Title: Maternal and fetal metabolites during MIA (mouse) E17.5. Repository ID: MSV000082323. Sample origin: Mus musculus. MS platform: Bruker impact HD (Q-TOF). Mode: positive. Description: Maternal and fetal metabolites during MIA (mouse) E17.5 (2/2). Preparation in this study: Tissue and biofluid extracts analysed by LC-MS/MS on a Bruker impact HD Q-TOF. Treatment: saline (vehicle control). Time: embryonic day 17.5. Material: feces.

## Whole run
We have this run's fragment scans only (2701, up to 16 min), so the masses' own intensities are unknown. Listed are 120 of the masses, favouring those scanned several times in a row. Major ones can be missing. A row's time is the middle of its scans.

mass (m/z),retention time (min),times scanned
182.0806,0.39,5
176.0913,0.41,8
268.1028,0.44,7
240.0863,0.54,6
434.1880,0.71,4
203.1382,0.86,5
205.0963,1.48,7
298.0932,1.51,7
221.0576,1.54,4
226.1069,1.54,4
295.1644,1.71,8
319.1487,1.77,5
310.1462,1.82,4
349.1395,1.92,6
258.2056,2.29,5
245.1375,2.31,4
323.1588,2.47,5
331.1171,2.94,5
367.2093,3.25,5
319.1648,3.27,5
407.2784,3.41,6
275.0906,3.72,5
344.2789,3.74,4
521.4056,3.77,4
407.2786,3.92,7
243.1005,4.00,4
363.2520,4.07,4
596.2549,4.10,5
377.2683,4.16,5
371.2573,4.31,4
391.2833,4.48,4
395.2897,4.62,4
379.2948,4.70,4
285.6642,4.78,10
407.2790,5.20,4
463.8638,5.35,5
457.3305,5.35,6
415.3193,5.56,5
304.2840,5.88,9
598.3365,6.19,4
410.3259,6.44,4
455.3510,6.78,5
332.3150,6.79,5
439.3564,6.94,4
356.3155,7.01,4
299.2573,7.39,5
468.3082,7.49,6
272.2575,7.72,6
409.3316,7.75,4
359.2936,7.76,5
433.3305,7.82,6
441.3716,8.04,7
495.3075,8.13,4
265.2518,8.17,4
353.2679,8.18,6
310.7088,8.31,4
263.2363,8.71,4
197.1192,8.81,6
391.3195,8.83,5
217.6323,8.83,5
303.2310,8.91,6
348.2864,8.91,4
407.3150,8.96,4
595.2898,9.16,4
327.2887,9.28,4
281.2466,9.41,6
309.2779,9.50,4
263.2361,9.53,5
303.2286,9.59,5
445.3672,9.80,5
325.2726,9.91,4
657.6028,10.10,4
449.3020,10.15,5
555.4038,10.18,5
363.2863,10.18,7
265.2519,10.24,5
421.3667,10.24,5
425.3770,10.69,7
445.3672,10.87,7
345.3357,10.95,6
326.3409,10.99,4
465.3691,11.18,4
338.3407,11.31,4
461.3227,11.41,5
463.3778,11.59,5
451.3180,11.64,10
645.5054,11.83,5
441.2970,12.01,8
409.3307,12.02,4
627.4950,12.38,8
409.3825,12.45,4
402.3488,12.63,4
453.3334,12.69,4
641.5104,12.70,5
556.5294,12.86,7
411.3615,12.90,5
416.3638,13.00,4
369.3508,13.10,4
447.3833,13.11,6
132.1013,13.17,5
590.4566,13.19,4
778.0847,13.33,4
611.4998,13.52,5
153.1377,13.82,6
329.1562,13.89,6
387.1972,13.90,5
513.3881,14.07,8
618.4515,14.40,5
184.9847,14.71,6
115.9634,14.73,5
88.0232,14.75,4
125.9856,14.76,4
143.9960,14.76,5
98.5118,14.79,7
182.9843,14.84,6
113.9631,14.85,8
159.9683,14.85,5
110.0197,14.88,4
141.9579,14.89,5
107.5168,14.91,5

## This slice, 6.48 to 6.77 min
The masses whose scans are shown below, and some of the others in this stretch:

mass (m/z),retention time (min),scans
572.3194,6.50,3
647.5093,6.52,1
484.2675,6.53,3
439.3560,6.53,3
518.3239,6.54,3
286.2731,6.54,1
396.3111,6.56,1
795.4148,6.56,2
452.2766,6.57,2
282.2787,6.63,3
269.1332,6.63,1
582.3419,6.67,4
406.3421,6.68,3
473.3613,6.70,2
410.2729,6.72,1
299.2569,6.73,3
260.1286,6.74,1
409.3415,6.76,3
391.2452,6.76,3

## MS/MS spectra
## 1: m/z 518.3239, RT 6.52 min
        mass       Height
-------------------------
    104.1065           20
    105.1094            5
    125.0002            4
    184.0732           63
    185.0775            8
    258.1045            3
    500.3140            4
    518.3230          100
lysophosphatidylcholine; LPC 18:3; C26H48NO7P; [M+H]+.
Annotated peaks:
518.3230 = C26H49NO7P+ (precursor)
500.3140 = C26H47NO6P+ (loss of H2O)
184.0732 = C5H15NO4P+
125.0002 = C2H6O4P+
104.1065 = C5H14NO+

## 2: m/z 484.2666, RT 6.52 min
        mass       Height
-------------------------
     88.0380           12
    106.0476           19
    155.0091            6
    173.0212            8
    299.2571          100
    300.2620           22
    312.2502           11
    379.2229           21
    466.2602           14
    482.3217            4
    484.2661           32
A weak lead: LPS 15:0, C21H42NO9P, [M+H]+. (p = 0.54).
Annotated peaks:
484.2661 = C21H43NO9P+ (precursor)
379.2229 = C18H36O6P+
312.2502 = C18H34NO3+
299.2571 = C18H35O3+
173.0212 = C3H10O6P+
155.0091 = C3H8O5P+
88.0380 = C3H6NO2+

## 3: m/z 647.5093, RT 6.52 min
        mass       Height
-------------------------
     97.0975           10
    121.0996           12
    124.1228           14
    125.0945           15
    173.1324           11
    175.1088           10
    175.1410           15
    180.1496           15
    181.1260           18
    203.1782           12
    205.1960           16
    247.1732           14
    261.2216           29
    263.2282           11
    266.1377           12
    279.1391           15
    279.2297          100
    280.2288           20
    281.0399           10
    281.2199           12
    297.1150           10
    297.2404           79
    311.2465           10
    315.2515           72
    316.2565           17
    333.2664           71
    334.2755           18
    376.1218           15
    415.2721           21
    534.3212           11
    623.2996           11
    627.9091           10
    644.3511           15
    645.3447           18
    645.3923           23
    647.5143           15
Best ion formula, uncertain: C36H71O9+.

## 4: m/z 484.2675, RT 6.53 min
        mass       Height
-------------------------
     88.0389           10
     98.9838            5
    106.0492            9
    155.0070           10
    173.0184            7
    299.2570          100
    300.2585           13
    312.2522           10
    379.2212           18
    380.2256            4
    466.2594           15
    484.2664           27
Composition C21H43NO9P+; not identified further. (p = 1.00). Likely class: Glycerophospholipids.
Annotated peaks:
484.2664 = C21H43NO9P+ (precursor)
379.2212 = C18H36O6P+
312.2522 = C18H34NO3+
299.2570 = C18H35O3+
106.0492 = C3H8NO3+
98.9838 = H4O4P+
88.0389 = C3H6NO2+

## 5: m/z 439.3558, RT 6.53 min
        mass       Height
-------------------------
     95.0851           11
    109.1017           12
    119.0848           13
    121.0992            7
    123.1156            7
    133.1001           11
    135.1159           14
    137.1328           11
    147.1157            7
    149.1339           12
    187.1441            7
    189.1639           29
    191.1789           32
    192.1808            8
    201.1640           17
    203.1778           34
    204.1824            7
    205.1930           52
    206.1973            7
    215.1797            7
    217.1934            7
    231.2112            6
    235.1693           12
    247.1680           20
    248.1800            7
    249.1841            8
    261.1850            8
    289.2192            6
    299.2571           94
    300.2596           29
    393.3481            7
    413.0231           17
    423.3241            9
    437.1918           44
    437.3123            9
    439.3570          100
Composition C30H47O2+; not identified further. (p = 0.95).
Structure candidates for C30H48O3 [M+H-H2O]+, most likely first:
Ursolic acid, CC1CCC2(C(=O)O)CCC3(C)C(=CCC4C5(C)CCC(O)C(C)(C)C5CCC43C)C2C1C 12%
Oleanolic acid, CC1(C)CCC2(C(=O)O)CCC3(C)C(=CCC4C5(C)CCC(O)C(C)(C)C5CCC43C)C2C1 9%
Ursolic acid (Malol), CC1CC(C(=O)O)C2CCC3(C)C(=CCC4C5(C)CCC(O)C(C)(C)C5CCC43C)C2C1C 5%
not listed 74%
Annotated peaks:
439.3570 = C30H47O2+ (precursor)
423.3241 = C29H43O2+ (loss of CH4)
393.3481 = C29H45+ (loss of CH2O2)
261.1850 = C17H25O2+
249.1841 = C16H25O2+
247.1680 = C16H23O2+
235.1693 = C15H23O2+
231.2112 = C17H27+
217.1934 = C16H25+
215.1797 = C16H23+
205.1930 = C15H25+
203.1778 = C15H23+
201.1640 = C15H21+
191.1789 = C14H23+
189.1639 = C14H21+
147.1157 = C11H15+
137.1328 = C10H17+
135.1159 = C10H15+
133.1001 = C10H13+
123.1156 = C9H15+
119.0848 = C9H11+
109.1017 = C8H13+
95.0851 = C7H11+

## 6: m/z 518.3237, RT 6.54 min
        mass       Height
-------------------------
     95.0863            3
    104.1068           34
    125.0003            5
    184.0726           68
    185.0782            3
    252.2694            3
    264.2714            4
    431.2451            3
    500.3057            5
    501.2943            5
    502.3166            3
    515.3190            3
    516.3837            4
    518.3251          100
Level 3: LPC 18:3 | C26H48NO7P | [M+H]+.
Annotated peaks:
518.3251 = C26H49NO7P+ (precursor)
501.2943 = C26H46O7P+ (loss of NH3)
184.0726 = C5H15NO4P+
125.0003 = C2H6O4P+
104.1068 = C5H14NO+

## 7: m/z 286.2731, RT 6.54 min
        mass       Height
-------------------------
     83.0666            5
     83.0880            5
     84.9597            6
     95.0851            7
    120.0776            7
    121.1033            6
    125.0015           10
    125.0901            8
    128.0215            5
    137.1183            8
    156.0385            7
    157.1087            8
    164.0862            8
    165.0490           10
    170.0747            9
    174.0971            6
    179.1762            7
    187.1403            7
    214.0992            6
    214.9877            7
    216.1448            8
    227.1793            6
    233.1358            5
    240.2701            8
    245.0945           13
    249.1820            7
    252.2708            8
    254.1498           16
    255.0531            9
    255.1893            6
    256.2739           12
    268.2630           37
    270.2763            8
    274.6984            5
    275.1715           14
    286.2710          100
Composition C17H36NO2+; not identified further.

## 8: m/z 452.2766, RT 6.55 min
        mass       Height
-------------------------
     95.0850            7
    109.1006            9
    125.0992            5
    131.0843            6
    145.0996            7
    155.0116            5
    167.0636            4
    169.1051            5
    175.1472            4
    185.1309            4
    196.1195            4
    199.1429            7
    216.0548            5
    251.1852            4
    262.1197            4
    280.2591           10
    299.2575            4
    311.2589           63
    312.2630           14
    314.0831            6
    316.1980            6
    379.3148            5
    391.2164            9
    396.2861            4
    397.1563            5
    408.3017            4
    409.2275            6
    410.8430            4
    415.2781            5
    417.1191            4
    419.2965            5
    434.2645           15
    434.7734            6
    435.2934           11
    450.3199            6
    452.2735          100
LPE 16:1, C21H42NO7P, [M+H]+; lysophosphatidylethanolamine by its class-specific fragments. Double-bond position and branching are not determined.
Annotated peaks:
452.2735 = C21H43NO7P+ (precursor)
434.2645 = C21H41NO6P+ (loss of H2O)
396.2861 = C19H43NO5P+ (loss of C2O2)
311.2589 = C19H35O3+
299.2575 = C18H35O3+
262.1197 = C11H21NO4P+
185.1309 = C14H17+
175.1472 = C13H19+
145.0996 = C11H13+
131.0843 = C10H11+
109.1006 = C8H13+
95.0850 = C7H11+

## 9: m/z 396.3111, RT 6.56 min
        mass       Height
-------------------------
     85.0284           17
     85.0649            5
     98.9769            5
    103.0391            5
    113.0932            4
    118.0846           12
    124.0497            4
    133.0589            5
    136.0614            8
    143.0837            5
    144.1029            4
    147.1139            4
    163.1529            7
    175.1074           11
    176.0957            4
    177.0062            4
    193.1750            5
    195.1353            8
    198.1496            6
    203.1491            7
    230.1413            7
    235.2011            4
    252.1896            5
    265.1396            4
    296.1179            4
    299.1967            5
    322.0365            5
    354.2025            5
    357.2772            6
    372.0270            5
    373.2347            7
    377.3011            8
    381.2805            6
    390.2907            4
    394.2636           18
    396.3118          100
Best ion formula, uncertain: C23H42NO4+.

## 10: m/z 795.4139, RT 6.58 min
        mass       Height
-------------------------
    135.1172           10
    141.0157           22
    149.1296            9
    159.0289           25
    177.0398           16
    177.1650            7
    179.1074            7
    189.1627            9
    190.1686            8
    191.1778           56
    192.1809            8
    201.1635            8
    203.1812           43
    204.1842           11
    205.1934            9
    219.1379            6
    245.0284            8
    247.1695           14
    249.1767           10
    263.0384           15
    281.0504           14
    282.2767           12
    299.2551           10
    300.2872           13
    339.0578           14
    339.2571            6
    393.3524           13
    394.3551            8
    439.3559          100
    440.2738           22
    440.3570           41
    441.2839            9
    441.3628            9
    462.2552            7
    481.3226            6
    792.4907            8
[M+H]+ of C41H62O15; a weak lead is Betavulgaroside IV, CC1(C)CCC2(C(=O)O)CCC3(C)C(=CCC4C5(C)CCC(OC6OC(C(=O)O)C(O)C(OC(OCC(=O)O)C(O)C(=O)O)C6O)C(C)(C)C5CCC43C)C2C1 or something close to it. (p = 0.65).
Annotated peaks:
441.2839 = C24H41O7+
440.2738 = C24H40O7+•
439.3559 = C30H47O2+
393.3524 = C29H45+
299.2551 = C18H35O3+
281.0504 = C9H13O10+
263.0384 = C9H11O9+
247.1695 = C16H23O2+
245.0284 = C9H9O8+
219.1379 = C14H19O2+
205.1934 = C15H25+
201.1635 = C15H21+
191.1778 = C14H23+
189.1627 = C14H21+
177.0398 = C6H9O6+
159.0289 = C6H7O5+
135.1172 = C10H15+

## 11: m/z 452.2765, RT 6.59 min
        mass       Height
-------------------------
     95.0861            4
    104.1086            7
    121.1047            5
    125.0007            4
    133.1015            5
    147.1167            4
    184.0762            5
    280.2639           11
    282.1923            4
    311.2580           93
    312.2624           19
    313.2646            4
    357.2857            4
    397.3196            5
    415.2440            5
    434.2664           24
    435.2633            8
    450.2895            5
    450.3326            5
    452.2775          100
Composition C21H43NO7P+; not identified further. (p = 0.98). Likely class: Glycerophospholipids.
Annotated peaks:
452.2775 = C21H43NO7P+ (precursor)
434.2664 = C21H41NO6P+ (loss of H2O)
311.2580 = C19H35O3+
280.2639 = C18H34NO+
147.1167 = C11H15+
133.1015 = C10H13+
95.0861 = C7H11+

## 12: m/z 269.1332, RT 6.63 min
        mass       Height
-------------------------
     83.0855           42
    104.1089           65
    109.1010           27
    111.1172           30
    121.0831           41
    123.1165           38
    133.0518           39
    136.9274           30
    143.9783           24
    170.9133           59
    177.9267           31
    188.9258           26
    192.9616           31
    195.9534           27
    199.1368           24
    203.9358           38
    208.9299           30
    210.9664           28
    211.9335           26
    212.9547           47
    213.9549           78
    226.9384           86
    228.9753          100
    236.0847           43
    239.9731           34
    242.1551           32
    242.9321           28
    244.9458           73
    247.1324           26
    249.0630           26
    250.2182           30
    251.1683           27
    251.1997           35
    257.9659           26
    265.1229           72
Fragments with one fitting formula: 123.1165 C9H15+, 111.1172 C8H15+, 109.1010 C8H13+, 83.0855 C6H11+.

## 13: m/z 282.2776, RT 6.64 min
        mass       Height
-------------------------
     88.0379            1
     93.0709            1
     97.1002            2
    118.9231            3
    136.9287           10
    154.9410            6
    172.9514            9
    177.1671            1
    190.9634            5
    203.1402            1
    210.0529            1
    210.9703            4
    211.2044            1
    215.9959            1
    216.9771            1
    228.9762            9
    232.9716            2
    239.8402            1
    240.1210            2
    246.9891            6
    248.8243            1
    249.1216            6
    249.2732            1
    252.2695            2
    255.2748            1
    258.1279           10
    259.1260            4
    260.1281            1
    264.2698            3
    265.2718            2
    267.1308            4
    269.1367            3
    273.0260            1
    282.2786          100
Best ion formula, uncertain: C18H36NO+. A better scan would help confirm this.

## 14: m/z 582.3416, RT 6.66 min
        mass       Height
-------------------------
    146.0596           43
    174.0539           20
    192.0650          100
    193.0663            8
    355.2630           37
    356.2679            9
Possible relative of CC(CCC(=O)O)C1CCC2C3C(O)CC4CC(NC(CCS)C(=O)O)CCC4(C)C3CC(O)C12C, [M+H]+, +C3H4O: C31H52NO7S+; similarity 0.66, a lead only.

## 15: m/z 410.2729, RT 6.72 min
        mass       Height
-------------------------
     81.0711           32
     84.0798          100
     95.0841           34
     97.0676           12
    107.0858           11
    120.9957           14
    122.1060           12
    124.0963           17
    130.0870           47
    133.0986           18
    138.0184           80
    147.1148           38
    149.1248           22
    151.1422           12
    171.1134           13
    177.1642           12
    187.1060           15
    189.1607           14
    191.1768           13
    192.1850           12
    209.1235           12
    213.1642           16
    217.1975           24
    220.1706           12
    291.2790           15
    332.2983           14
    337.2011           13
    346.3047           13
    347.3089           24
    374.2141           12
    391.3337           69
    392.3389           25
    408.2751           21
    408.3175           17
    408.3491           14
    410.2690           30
Fragments with one fitting formula: 107.0858 C8H11+, 84.0798 C5H10N+.

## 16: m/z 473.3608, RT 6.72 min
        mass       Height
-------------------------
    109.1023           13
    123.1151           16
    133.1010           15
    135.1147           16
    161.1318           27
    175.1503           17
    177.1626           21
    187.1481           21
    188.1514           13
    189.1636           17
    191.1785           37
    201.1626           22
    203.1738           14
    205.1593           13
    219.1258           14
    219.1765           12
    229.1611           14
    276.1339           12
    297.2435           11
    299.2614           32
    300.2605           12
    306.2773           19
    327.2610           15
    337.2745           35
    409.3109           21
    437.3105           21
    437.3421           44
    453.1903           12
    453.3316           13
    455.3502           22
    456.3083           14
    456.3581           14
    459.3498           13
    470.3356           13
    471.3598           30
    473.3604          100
Composition C30H49O4+; not identified further.

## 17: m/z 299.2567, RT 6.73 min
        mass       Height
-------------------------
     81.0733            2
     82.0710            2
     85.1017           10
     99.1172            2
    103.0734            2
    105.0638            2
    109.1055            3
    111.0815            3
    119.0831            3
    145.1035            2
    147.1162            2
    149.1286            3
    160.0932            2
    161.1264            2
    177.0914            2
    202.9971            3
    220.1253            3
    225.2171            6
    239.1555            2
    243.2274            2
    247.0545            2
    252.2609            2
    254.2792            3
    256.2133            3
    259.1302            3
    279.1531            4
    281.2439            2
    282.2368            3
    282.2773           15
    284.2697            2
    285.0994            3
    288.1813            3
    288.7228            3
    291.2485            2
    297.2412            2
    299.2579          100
Best ion formula, uncertain: C18H35O3+.

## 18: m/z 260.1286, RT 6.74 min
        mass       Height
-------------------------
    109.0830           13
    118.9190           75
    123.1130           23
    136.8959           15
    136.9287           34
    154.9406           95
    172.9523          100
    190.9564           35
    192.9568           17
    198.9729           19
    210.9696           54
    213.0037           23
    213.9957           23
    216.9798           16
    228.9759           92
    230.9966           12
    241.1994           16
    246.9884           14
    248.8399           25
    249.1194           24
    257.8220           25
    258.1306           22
Reads as inorganic or metal-containing ion. (p = 0.80)

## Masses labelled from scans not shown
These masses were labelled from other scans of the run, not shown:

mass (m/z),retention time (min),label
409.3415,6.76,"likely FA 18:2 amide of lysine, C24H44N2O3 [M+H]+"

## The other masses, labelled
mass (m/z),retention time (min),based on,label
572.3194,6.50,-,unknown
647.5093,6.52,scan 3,tentatively C36H71O9+
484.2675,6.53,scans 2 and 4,"tentatively LPS 15:0, C21H42NO9P [M+H]+"
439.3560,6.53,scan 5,C30H47O2+
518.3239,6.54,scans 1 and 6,"LPC 18:3, C26H48NO7P [M+H]+"
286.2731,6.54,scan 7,probably C17H36NO2+
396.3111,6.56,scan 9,tentatively C23H42NO4+
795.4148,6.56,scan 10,"tentatively Betavulgaroside IV or an isomer, C41H62O15 [M+H]+"
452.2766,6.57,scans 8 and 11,"LPE 16:1, C21H42NO7P [M+H]+"
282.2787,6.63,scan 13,tentatively C18H36NO+
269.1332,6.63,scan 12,unknown
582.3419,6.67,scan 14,unknown
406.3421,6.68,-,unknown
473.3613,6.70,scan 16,probably C30H49O4+
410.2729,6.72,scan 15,unknown
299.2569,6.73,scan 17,tentatively C18H35O3+
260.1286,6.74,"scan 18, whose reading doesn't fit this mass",unknown
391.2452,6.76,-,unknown